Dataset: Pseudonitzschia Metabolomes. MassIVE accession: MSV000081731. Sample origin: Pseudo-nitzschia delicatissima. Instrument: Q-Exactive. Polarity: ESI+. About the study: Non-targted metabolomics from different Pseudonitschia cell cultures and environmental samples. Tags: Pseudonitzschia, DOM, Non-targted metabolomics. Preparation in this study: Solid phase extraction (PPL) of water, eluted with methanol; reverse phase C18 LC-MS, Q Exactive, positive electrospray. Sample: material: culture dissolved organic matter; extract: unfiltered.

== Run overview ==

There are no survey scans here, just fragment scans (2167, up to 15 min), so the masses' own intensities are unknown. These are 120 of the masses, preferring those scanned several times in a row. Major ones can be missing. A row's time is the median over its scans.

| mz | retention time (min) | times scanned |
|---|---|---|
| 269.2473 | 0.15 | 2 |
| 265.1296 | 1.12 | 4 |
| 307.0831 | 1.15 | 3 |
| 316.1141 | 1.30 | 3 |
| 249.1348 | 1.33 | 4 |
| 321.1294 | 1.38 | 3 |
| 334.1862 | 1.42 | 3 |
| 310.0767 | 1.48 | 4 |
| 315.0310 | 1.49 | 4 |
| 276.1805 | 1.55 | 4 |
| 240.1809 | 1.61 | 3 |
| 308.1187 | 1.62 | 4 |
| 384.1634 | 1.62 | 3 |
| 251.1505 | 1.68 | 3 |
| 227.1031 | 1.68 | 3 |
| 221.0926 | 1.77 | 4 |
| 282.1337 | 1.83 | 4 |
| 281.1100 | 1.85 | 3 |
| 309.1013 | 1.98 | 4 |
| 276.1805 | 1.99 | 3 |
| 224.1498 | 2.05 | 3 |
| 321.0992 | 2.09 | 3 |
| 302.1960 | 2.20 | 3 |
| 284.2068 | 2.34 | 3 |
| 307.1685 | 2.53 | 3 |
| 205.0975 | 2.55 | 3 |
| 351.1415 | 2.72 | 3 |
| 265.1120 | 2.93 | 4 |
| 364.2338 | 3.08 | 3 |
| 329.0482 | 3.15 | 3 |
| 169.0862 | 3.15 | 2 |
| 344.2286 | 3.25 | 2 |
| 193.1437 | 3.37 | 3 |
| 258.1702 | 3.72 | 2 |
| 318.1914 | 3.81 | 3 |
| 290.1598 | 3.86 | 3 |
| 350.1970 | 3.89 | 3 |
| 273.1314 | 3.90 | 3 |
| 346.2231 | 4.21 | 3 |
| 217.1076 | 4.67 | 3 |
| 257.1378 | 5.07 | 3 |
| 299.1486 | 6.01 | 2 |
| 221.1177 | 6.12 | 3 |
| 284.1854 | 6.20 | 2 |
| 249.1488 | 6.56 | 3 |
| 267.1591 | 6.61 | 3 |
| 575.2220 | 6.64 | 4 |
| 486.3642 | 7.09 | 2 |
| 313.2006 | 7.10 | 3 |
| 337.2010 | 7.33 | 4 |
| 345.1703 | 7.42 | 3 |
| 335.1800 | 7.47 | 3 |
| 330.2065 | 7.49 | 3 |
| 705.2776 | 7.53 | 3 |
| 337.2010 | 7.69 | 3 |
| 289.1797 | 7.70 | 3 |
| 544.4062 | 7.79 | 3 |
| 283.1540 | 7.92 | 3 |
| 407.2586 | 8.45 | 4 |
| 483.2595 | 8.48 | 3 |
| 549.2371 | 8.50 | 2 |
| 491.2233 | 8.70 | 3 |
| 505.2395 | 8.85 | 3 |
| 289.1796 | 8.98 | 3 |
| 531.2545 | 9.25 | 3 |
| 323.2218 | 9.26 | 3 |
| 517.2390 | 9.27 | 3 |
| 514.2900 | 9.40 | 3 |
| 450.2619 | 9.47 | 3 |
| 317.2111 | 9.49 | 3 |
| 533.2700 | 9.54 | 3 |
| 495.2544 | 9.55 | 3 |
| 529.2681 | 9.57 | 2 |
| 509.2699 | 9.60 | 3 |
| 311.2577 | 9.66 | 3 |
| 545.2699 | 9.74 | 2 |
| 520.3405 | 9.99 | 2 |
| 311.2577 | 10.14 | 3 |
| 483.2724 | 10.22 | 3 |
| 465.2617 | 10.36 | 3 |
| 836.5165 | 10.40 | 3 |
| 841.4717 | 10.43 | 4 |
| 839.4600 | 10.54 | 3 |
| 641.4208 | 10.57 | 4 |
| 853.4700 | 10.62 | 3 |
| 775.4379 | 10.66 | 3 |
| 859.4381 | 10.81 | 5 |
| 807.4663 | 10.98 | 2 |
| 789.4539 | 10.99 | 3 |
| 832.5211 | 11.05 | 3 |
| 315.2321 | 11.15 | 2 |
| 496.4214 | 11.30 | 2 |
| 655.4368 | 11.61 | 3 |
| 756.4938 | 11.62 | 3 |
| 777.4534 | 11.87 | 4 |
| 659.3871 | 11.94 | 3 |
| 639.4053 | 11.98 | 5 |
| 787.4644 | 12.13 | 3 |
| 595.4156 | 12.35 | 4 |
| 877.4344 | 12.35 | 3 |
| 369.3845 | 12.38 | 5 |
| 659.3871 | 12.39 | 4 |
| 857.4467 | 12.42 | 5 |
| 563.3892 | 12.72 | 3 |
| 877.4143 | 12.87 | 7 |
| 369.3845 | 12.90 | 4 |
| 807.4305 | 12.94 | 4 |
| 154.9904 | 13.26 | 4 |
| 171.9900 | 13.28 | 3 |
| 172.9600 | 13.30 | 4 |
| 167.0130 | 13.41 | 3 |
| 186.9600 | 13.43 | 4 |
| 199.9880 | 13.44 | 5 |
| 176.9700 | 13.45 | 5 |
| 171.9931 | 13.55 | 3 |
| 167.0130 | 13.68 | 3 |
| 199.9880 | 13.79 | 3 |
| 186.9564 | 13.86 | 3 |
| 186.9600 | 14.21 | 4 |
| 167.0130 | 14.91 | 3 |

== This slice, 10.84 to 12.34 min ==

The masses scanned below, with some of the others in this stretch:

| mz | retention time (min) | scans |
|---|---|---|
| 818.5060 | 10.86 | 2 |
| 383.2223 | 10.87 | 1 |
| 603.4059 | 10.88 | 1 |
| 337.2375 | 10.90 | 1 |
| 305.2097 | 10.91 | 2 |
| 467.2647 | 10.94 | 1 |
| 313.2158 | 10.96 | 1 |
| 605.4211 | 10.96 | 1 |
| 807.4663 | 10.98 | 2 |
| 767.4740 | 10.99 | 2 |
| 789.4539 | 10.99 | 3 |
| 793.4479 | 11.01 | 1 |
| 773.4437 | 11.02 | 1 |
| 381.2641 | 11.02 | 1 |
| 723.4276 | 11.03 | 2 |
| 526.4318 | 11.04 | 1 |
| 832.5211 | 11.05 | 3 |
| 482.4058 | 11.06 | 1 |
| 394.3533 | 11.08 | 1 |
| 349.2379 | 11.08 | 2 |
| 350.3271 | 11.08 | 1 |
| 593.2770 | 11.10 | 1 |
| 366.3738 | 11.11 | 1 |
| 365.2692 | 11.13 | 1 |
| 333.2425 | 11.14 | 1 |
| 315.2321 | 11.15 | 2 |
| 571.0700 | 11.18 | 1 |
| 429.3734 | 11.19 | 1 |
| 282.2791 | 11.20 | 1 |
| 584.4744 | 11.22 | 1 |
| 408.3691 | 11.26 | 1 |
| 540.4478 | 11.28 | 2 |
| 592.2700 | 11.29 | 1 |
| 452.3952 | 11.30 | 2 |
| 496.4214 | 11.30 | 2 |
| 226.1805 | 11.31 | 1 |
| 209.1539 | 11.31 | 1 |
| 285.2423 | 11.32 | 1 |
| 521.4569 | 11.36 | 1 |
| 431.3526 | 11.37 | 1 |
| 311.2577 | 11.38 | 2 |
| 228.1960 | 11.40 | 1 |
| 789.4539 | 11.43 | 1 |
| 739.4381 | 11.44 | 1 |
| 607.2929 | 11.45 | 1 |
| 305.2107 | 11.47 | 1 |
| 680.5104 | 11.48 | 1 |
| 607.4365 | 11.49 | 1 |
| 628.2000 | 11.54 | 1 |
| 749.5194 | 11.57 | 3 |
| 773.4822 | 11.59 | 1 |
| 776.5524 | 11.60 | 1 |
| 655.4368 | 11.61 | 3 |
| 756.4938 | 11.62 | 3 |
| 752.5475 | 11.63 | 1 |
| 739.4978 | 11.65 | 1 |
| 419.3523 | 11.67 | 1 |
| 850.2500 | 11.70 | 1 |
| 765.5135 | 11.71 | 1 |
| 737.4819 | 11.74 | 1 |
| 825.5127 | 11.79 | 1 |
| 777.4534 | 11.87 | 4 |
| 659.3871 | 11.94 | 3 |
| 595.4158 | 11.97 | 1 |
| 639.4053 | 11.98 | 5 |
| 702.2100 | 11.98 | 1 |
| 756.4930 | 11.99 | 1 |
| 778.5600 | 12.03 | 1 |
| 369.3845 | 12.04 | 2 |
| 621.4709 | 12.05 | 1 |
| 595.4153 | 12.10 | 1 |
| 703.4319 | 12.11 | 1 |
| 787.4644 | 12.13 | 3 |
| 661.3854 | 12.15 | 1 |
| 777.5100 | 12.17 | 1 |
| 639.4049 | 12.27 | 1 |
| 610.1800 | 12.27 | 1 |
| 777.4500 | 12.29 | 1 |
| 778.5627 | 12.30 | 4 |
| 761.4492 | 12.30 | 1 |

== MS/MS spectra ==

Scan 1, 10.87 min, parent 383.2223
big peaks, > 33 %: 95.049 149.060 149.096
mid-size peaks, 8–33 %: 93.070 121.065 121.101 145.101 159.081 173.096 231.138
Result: Composition C24H31O4+; not identified further.
Annotated peaks:
  93.070 = C7H9+
  95.049 = C6H7O+
  121.065 = C8H9O+
  121.101 = C9H13+
  145.101 = C11H13+
  149.060 = C9H9O2+
  149.096 = C10H13O+
  159.081 = C11H11O+
  173.096 = C12H13O+
  231.138 = C15H19O2+

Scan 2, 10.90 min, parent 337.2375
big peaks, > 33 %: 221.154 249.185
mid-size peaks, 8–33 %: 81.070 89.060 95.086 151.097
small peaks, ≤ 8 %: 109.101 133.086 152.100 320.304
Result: Likely formula C20H32O4 ([M+H]+, ion C20H33O4+).
Annotated peaks:
  81.070 = C6H9+
  95.086 = C7H11+
  109.101 = C8H13+
  151.097 = C6H15O4+
  221.154 = C14H21O2+
  249.185 = C16H25O2+

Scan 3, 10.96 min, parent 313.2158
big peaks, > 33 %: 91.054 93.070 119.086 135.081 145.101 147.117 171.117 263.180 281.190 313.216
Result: Composition C21H29O2+; not identified further.
Annotated peaks:
  91.054 = C7H7+
  93.070 = C7H9+
  119.086 = C9H11+
  135.081 = C9H11O+
  145.101 = C11H13+
  147.117 = C11H15+
  171.117 = C13H15+
  263.180 = C20H23+
  281.190 = C20H25O+
  313.216 = C21H29O2+ (precursor)

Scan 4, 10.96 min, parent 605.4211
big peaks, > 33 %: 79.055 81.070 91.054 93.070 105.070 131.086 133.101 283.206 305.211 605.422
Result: Level 4: C39H57O5+.
Annotated peaks:
  79.055 = C6H7+
  81.070 = C6H9+
  91.054 = C7H7+
  93.070 = C7H9+
  105.070 = C8H9+
  131.086 = C10H11+
  133.101 = C10H13+
  283.206 = C20H27O+
  305.211 = C19H29O3+
  605.422 = C39H57O5+ (precursor)

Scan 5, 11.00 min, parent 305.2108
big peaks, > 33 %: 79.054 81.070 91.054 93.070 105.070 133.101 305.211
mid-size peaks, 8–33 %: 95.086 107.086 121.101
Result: Composition C19H29O3+; not identified further.
Annotated peaks:
  79.054 = C6H7+
  81.070 = C6H9+
  91.054 = C7H7+
  93.070 = C7H9+
  95.086 = C7H11+
  105.070 = C8H9+
  107.086 = C8H11+
  121.101 = C9H13+
  133.101 = C10H13+
  305.211 = C19H29O3+ (precursor)

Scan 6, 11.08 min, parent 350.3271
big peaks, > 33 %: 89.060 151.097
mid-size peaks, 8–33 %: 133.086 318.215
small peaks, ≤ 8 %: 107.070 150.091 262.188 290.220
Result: Likely formula C19H40O4 ([M+NH4]+, ion C19H44NO4+). Likely class: Organooxygen compounds.
Possible structures for C19H40O4 [M+NH4]+ (probability):
  2-[2-(2-tridecoxyethoxy)ethoxy]ethanol, CCCCCCCCCCCCCOCCOCCOCCO 50%
  2-[2-(2-tridecan-2-yloxyethoxy)ethoxy]ethanol, CCCCCCCCCCCC(C)OCCOCCOCCO 9%
  none of these 41%
Annotated peaks:
  107.070 = C4H11O3+
  151.097 = C6H15O4+

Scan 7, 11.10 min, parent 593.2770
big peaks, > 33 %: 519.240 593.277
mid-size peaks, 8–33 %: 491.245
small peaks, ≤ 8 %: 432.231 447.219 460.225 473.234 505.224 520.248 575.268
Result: Likely formula C35H36N4O5 ([M+H]+, ion C35H37N4O5+).
Annotated peaks:
  447.219 = C29H27N4O+
  491.245 = C31H31N4O2+
  505.224 = C31H29N4O3+
  519.240 = C32H31N4O3+
  575.268 = C35H35N4O4+
  593.277 = C35H37N4O5+ (precursor)

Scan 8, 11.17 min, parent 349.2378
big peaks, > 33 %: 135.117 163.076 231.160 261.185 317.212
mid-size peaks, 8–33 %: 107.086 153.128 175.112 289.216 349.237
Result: Composition C21H33O4+; not identified further.
Annotated peaks:
  107.086 = C8H11+
  135.117 = C10H15+
  153.128 = C10H17O+
  163.076 = C10H11O2+
  175.112 = C12H15O+
  231.160 = C12H23O4+
  261.185 = C17H25O2+
  289.216 = C19H29O2+
  317.212 = C20H29O3+
  349.237 = C21H33O4+ (precursor)

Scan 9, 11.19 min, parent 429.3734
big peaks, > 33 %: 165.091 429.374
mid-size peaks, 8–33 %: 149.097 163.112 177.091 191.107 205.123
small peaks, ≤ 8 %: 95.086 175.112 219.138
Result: Composition C29H49O2+; not identified further. Likely class: Prenol lipids.
Annotated peaks:
  95.086 = C7H11+
  149.097 = C10H13O+
  163.112 = C11H15O+
  165.091 = C10H13O2+
  175.112 = C12H15O+
  177.091 = C11H13O2+
  191.107 = C12H15O2+
  205.123 = C13H17O2+
  219.138 = C14H19O2+
  429.374 = C29H49O2+ (precursor)

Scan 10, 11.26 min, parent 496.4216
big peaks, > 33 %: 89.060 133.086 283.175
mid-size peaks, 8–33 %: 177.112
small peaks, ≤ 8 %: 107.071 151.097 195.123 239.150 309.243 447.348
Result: Likely formula C26H54O7 ([M+NH4]+, ion C26H58NO7+). Likely class: Organooxygen compounds.
Annotated peaks:
  195.123 = C8H19O5+
  239.150 = C10H23O6+
  283.175 = C12H27O7+

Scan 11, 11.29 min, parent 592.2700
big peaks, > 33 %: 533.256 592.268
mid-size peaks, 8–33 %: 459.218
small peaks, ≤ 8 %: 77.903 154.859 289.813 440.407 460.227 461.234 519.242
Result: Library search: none. Tentative formulas, best first: C37H38NO6+, score 0.55. Under C37H38NO6+: assigned product ions: 461.234 C29H33O5+, 460.227 C32H30NO2+, 459.218 C29H31O5+. Mass differences fit C5H8O4 to 460.227.

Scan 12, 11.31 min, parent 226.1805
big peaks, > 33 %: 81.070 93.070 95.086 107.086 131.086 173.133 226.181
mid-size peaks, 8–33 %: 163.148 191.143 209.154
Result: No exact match. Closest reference: Brassylic acid, O=C(O)CCCCCCCCCCCC(=O)O ([M+H-H2O]+ 227.1642), shifted by -0.9840 (+HN -O). Ion formula C13H24NO2+. Most simply O replaced by NH (such as acid to amide), position undetermined. The link is tentative.
Annotated peaks:
  81.070 = C6H9+
  93.070 = C7H9+
  95.086 = C7H11+
  107.086 = C8H11+
  131.086 = C10H11+
  163.148 = C12H19+
  173.133 = C13H17+
  191.143 = C13H19O+
  209.154 = C13H21O2+
  226.181 = C13H24NO2+ (precursor)

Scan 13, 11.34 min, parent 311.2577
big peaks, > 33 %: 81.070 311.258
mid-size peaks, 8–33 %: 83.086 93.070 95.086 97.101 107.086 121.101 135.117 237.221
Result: Composition C19H35O3+; not identified further.
Annotated peaks:
  81.070 = C6H9+
  83.086 = C6H11+
  93.070 = C7H9+
  95.086 = C7H11+
  97.101 = C7H13+
  107.086 = C8H11+
  121.101 = C9H13+
  135.117 = C10H15+
  237.221 = C16H29O+
  311.258 = C19H35O3+ (precursor)

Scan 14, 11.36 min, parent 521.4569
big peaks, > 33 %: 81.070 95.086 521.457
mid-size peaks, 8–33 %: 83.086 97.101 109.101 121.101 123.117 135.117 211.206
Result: Composition C33H61O4+; not identified further.
Annotated peaks:
  81.070 = C6H9+
  83.086 = C6H11+
  95.086 = C7H11+
  97.101 = C7H13+
  109.101 = C8H13+
  121.101 = C9H13+
  123.117 = C9H15+
  135.117 = C10H15+
  211.206 = C14H27O+
  521.457 = C33H61O4+ (precursor)

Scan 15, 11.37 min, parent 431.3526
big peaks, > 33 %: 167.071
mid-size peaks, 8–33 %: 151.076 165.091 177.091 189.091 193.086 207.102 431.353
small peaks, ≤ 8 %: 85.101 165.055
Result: Composition C28H47O3+; not identified further. Likely class: Prenol lipids.
Annotated peaks:
  85.101 = C6H13+
  151.076 = C9H11O2+
  165.055 = C9H9O3+
  165.091 = C10H13O2+
  167.071 = C9H11O3+
  177.091 = C11H13O2+
  189.091 = C12H13O2+
  193.086 = C11H13O3+
  207.102 = C12H15O3+
  431.353 = C28H47O3+ (precursor)

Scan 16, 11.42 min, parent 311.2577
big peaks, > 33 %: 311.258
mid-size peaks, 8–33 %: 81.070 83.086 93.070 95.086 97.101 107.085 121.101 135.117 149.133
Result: Composition C19H35O3+; not identified further.
Annotated peaks:
  81.070 = C6H9+
  83.086 = C6H11+
  93.070 = C7H9+
  95.086 = C7H11+
  97.101 = C7H13+
  107.085 = C8H11+
  121.101 = C9H13+
  135.117 = C10H15+
  149.133 = C11H17+
  311.258 = C19H35O3+ (precursor)

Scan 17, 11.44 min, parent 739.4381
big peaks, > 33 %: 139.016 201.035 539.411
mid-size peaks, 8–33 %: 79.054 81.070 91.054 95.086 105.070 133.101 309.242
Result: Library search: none. No confident formula. By mass alone: 133.101 C10H13+, 105.070 C8H9+, 95.086 C7H11+, 91.054 C7H7+, 81.070 C6H9+, 79.054 C6H7+.

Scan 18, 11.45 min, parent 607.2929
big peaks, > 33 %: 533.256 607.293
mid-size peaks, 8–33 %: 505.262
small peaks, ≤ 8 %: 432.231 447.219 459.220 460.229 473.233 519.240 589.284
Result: Likely formula C36H38N4O5 ([M+H]+, ion C36H39N4O5+).
Possible structures for C36H38N4O5 [M+H]+ (probability):
  C=Cc1c(C)c2cc3[nH]c(c(C)c3C=C)c(=O)c3nc(cc4[nH]c(cc1[nH]2)c(C)c4CCC(=O)OC)C(CCC(=O)OC)=C3C 7%
  C=Cc1c(C)c2cc3nc(cc4[nH]c(cc5nc(cc1[nH]2)C1(C)OC51C=C)c(C)c4CCC(=O)OC)C(CCC(=O)OC)=C3C 6%
  C=Cc1c(C)c2cc3nc(cc4[nH]c(cc5nc(cc1[nH]2)C(C)=C5CC)c(C)c4C(=O)CC(=O)OC)C(CCC(=O)OC)=C3C (in silico) 3%
  none of these 84%
Annotated peaks:
  533.256 = C33H33N4O3+
  589.284 = C36H37N4O4+
  607.293 = C36H39N4O5+ (precursor)

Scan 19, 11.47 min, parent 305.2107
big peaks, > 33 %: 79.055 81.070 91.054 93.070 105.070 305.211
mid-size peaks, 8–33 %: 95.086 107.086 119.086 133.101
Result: Composition C19H29O3+; not identified further.
Annotated peaks:
  79.055 = C6H7+
  81.070 = C6H9+
  91.054 = C7H7+
  93.070 = C7H9+
  95.086 = C7H11+
  105.070 = C8H9+
  107.086 = C8H11+
  119.086 = C9H11+
  133.101 = C10H13+
  305.211 = C19H29O3+ (precursor)

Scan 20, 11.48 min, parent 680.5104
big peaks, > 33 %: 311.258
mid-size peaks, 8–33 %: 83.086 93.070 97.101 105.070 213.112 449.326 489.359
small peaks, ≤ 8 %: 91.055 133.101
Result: Likely formula C39H66O8 ([M+NH4]+, ion C39H70NO8+).
Annotated peaks:
  83.086 = C6H11+
  91.055 = C7H7+
  93.070 = C7H9+
  97.101 = C7H13+
  105.070 = C8H9+
  133.101 = C10H13+
  213.112 = C11H17O4+
  311.258 = C19H35O3+
  449.326 = C27H45O5+
  489.359 = C30H49O5+

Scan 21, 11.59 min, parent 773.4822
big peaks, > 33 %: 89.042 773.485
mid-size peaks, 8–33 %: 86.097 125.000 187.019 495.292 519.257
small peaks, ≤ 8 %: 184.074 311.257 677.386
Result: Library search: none. No confident formula. By mass alone: 86.097 C5H12N+.

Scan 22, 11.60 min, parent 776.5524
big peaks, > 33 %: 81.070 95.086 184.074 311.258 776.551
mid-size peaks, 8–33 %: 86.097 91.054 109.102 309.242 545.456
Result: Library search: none. No confident formula. By mass alone: 109.102 C8H13+, 95.086 C7H11+, 91.054 C7H7+, 86.097 C5H12N+, 81.070 C6H9+.

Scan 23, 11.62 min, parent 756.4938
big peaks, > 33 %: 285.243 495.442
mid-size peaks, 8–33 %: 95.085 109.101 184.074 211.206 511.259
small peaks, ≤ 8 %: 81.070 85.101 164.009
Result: SQDG 14:0_14:0, C37H70O12S, [M+NH4]+; sulfoquinovosyldiacylglycerol by its class-specific fragments.
Annotated peaks:
  81.070 = C6H9+
  85.101 = C6H13+
  95.085 = C7H11+
  109.101 = C8H13+
  211.206 = C14H27O+
  285.243 = C17H33O3+
  495.442 = C31H59O4+
  511.259 = C23H43O10S+

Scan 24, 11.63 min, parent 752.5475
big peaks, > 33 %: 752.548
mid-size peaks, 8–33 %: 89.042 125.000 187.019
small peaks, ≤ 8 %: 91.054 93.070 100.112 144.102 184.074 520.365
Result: DGTS or DGTA betaine lipid; DGTS 36:8; C46H73NO7; [M+H]+. Only the total of carbons and double bonds is known.
Annotated peaks:
  91.054 = C7H7+
  93.070 = C7H9+
  100.112 = C6H14N+
  144.102 = C7H14NO2+
  520.365 = C30H50NO6+
  752.548 = C46H74NO7+ (precursor)

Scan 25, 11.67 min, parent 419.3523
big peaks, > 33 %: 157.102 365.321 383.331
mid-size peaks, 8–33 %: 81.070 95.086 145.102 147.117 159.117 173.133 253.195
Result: Likely formula C27H46O3 ([M+H]+, ion C27H47O3+).
Annotated peaks:
  81.070 = C6H9+
  95.086 = C7H11+
  145.102 = C11H13+
  147.117 = C11H15+
  157.102 = C12H13+
  159.117 = C12H15+
  173.133 = C13H17+
  365.321 = C27H41+
  383.331 = C27H43O+

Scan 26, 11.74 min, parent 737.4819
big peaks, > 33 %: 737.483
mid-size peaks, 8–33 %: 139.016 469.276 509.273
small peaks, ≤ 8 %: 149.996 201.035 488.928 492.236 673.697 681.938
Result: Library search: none. No confident formula.

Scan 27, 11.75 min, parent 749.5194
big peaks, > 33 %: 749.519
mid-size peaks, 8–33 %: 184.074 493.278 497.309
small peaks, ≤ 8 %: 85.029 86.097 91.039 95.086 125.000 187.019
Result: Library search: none. No confident formula. By mass alone: 95.086 C7H11+, 91.039 C3H7O3+, 86.097 C5H12N+, 85.029 C4H5O2+.

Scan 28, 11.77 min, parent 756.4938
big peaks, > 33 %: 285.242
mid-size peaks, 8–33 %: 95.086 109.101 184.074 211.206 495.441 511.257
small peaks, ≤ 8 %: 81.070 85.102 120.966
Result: The fragments point to sulfoquinovosyldiacylglycerol: SQDG 14:0_14:0, C37H70O12S, [M+NH4]+.
Annotated peaks:
  81.070 = C6H9+
  85.102 = C6H13+
  95.086 = C7H11+
  109.101 = C8H13+
  211.206 = C14H27O+
  285.242 = C17H33O3+
  495.441 = C31H59O4+
  511.257 = C23H43O10S+

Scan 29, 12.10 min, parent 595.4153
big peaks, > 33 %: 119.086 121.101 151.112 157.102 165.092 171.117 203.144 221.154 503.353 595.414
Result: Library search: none. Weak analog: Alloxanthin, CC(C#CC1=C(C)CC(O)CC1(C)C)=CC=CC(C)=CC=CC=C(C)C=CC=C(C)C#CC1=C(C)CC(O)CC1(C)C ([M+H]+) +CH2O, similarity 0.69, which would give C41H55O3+. Tentative formulas, best first: C41H55O3+, score 0.83. If right, neutral C41H54O3, [M+H]+. Under C41H55O3+: fragments: 503.353 C34H47O3+, 221.154 C14H21O2+, 203.144 C14H19O+, 171.117 C13H15+, 165.092 C10H13O2+, 157.102 C12H13+, 151.112 C10H15O+, 121.101 C9H13+, 119.086 C9H11+.

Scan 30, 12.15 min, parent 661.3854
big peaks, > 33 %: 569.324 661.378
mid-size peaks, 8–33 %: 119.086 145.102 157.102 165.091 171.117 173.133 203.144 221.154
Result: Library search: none. Tentative formulas, best first: C39H53N2O7+, score 0.21. By mass alone: 173.133 C13H17+, 171.117 C13H15+, 157.102 C12H13+, 145.102 C11H13+, 119.086 C9H11+.

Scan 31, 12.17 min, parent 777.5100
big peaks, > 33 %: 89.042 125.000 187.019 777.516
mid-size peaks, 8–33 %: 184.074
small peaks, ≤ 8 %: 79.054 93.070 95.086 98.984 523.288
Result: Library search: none. No confident formula. By mass alone: 95.086 C7H11+, 93.070 C7H9+, 79.054 C6H7+.

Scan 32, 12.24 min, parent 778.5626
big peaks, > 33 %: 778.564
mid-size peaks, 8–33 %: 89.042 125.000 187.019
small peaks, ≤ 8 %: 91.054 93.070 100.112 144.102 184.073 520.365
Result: Lipid: DGTS 38:9 (C48H75NO7, [M+H]+).
Annotated peaks:
  91.054 = C7H7+
  93.070 = C7H9+
  100.112 = C6H14N+
  144.102 = C7H14NO2+
  520.365 = C30H50NO6+
  778.564 = C48H76NO7+ (precursor)

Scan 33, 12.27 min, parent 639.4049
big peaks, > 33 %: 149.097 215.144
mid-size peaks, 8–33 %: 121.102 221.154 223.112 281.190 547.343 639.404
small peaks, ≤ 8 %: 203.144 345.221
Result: Best ion formula, uncertain: C42H55O5+.
Annotated peaks:
  121.102 = C9H13+
  149.097 = C10H13O+
  203.144 = C14H19O+
  215.144 = C15H19O+
  221.154 = C14H21O2+
  223.112 = C16H15O+
  281.190 = C20H25O+
  345.221 = C25H29O+
  547.343 = C35H47O5+
  639.404 = C42H55O5+ (precursor)

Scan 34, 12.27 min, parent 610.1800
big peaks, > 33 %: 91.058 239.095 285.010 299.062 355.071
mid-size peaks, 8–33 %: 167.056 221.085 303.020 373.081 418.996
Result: Likely siloxane background ion.

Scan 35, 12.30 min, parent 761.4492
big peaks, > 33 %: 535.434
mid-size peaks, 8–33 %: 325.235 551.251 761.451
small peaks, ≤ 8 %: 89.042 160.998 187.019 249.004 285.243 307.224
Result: Likely the lipid SQDG 28:0 (C37H70O12S, [M+Na]+).
Annotated peaks:
  89.042 = C4H9S+
  285.243 = C17H33O3+
  325.235 = C17H34NaO4+
  535.434 = C31H60NaO5+
  551.251 = C23H44NaO11S+
  761.451 = C37H70NaO12S+ (precursor)

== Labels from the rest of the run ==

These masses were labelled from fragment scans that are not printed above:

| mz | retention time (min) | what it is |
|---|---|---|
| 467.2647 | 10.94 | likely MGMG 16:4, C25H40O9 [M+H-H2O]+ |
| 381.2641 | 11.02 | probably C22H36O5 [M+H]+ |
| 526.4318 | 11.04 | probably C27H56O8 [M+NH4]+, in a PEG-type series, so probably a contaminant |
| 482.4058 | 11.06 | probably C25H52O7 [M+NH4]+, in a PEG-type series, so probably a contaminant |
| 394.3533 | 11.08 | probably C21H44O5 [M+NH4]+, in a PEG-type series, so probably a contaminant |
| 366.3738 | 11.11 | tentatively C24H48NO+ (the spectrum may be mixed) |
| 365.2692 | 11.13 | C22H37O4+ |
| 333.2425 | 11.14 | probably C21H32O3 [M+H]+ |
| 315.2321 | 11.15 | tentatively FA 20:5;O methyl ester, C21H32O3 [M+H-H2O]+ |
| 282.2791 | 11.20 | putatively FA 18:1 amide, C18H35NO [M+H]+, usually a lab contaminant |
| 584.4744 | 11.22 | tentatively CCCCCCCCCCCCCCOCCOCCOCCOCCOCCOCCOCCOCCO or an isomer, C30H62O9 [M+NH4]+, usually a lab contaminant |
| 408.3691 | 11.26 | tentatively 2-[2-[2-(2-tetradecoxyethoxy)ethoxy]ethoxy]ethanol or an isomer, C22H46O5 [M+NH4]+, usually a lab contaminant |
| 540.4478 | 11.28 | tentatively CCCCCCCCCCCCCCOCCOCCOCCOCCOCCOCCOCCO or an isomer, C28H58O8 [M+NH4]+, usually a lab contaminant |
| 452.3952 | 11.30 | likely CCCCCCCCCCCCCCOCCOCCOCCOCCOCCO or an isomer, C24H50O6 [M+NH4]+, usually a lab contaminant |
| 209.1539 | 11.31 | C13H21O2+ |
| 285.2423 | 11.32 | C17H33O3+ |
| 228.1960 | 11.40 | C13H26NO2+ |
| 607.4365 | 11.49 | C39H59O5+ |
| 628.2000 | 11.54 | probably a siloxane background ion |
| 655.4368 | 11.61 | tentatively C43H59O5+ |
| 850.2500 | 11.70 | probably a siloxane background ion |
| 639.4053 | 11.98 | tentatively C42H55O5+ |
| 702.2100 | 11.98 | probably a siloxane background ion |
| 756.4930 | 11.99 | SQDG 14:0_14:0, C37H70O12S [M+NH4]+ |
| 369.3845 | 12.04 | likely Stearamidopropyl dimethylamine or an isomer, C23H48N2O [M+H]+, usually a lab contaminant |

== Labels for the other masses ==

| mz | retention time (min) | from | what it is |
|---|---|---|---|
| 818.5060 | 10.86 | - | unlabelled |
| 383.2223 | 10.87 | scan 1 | C24H31O4+ |
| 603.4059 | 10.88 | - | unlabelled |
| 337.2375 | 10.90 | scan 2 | probably C20H32O4 [M+H]+ |
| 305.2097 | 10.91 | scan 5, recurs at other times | C19H29O3+ (perhaps background, or a peak's tail) |
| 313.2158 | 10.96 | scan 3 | C21H29O2+ |
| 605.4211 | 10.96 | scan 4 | C39H57O5+ |
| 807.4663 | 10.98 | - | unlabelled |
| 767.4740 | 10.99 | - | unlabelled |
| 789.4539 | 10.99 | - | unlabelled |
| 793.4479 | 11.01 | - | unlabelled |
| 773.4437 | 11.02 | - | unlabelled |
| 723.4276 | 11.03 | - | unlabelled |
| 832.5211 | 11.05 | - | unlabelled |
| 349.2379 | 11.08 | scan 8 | C21H33O4+ |
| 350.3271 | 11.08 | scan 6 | probably C19H40O4 [M+NH4]+, in a PEG-type series, so probably a contaminant |
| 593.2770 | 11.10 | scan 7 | probably C35H36N4O5 [M+H]+ |
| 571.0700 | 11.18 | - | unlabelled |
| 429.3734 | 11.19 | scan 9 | C29H49O2+ |
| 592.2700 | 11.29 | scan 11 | unlabelled |
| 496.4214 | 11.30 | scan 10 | probably C26H54O7 [M+NH4]+, in a PEG-type series, so probably a contaminant |
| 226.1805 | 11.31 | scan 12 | C13H24NO2+ |
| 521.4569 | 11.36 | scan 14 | C33H61O4+ |
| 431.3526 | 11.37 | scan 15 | C28H47O3+ |
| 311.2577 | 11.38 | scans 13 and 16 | C19H35O3+ |
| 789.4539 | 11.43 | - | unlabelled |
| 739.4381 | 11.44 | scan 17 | unlabelled |
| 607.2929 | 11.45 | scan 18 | probably C36H38N4O5 [M+H]+ |
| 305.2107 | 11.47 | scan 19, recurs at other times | C19H29O3+ (perhaps background, or a peak's tail) |
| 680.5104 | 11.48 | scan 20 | probably C39H66O8 [M+NH4]+ |
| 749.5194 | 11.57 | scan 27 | unlabelled |
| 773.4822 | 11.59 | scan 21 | unlabelled |
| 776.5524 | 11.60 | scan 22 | unlabelled |
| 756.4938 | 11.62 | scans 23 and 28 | SQDG 14:0_14:0, C37H70O12S [M+NH4]+ |
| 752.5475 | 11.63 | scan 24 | DGTS 36:8, C46H73NO7 [M+H]+ |
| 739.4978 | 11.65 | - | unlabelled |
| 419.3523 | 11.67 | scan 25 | probably C27H46O3 [M+H]+ |
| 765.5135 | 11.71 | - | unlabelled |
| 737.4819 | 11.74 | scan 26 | unlabelled |
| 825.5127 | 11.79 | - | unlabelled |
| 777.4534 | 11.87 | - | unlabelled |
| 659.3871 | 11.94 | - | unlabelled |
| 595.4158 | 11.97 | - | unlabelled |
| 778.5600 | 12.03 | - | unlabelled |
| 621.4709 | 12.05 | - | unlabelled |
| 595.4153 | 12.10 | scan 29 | unlabelled |
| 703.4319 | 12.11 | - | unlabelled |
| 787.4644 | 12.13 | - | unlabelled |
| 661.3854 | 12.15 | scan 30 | unlabelled |
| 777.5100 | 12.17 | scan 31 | unlabelled |
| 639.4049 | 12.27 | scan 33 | tentatively C42H55O5+ |
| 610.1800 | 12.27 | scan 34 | probably a siloxane background ion |
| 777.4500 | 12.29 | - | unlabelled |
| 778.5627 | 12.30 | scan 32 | DGTS 38:9, C48H75NO7 [M+H]+ |
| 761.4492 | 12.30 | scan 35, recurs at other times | likely SQDG 28:0, C37H70O12S [M+Na]+ (perhaps background, or a peak's tail) |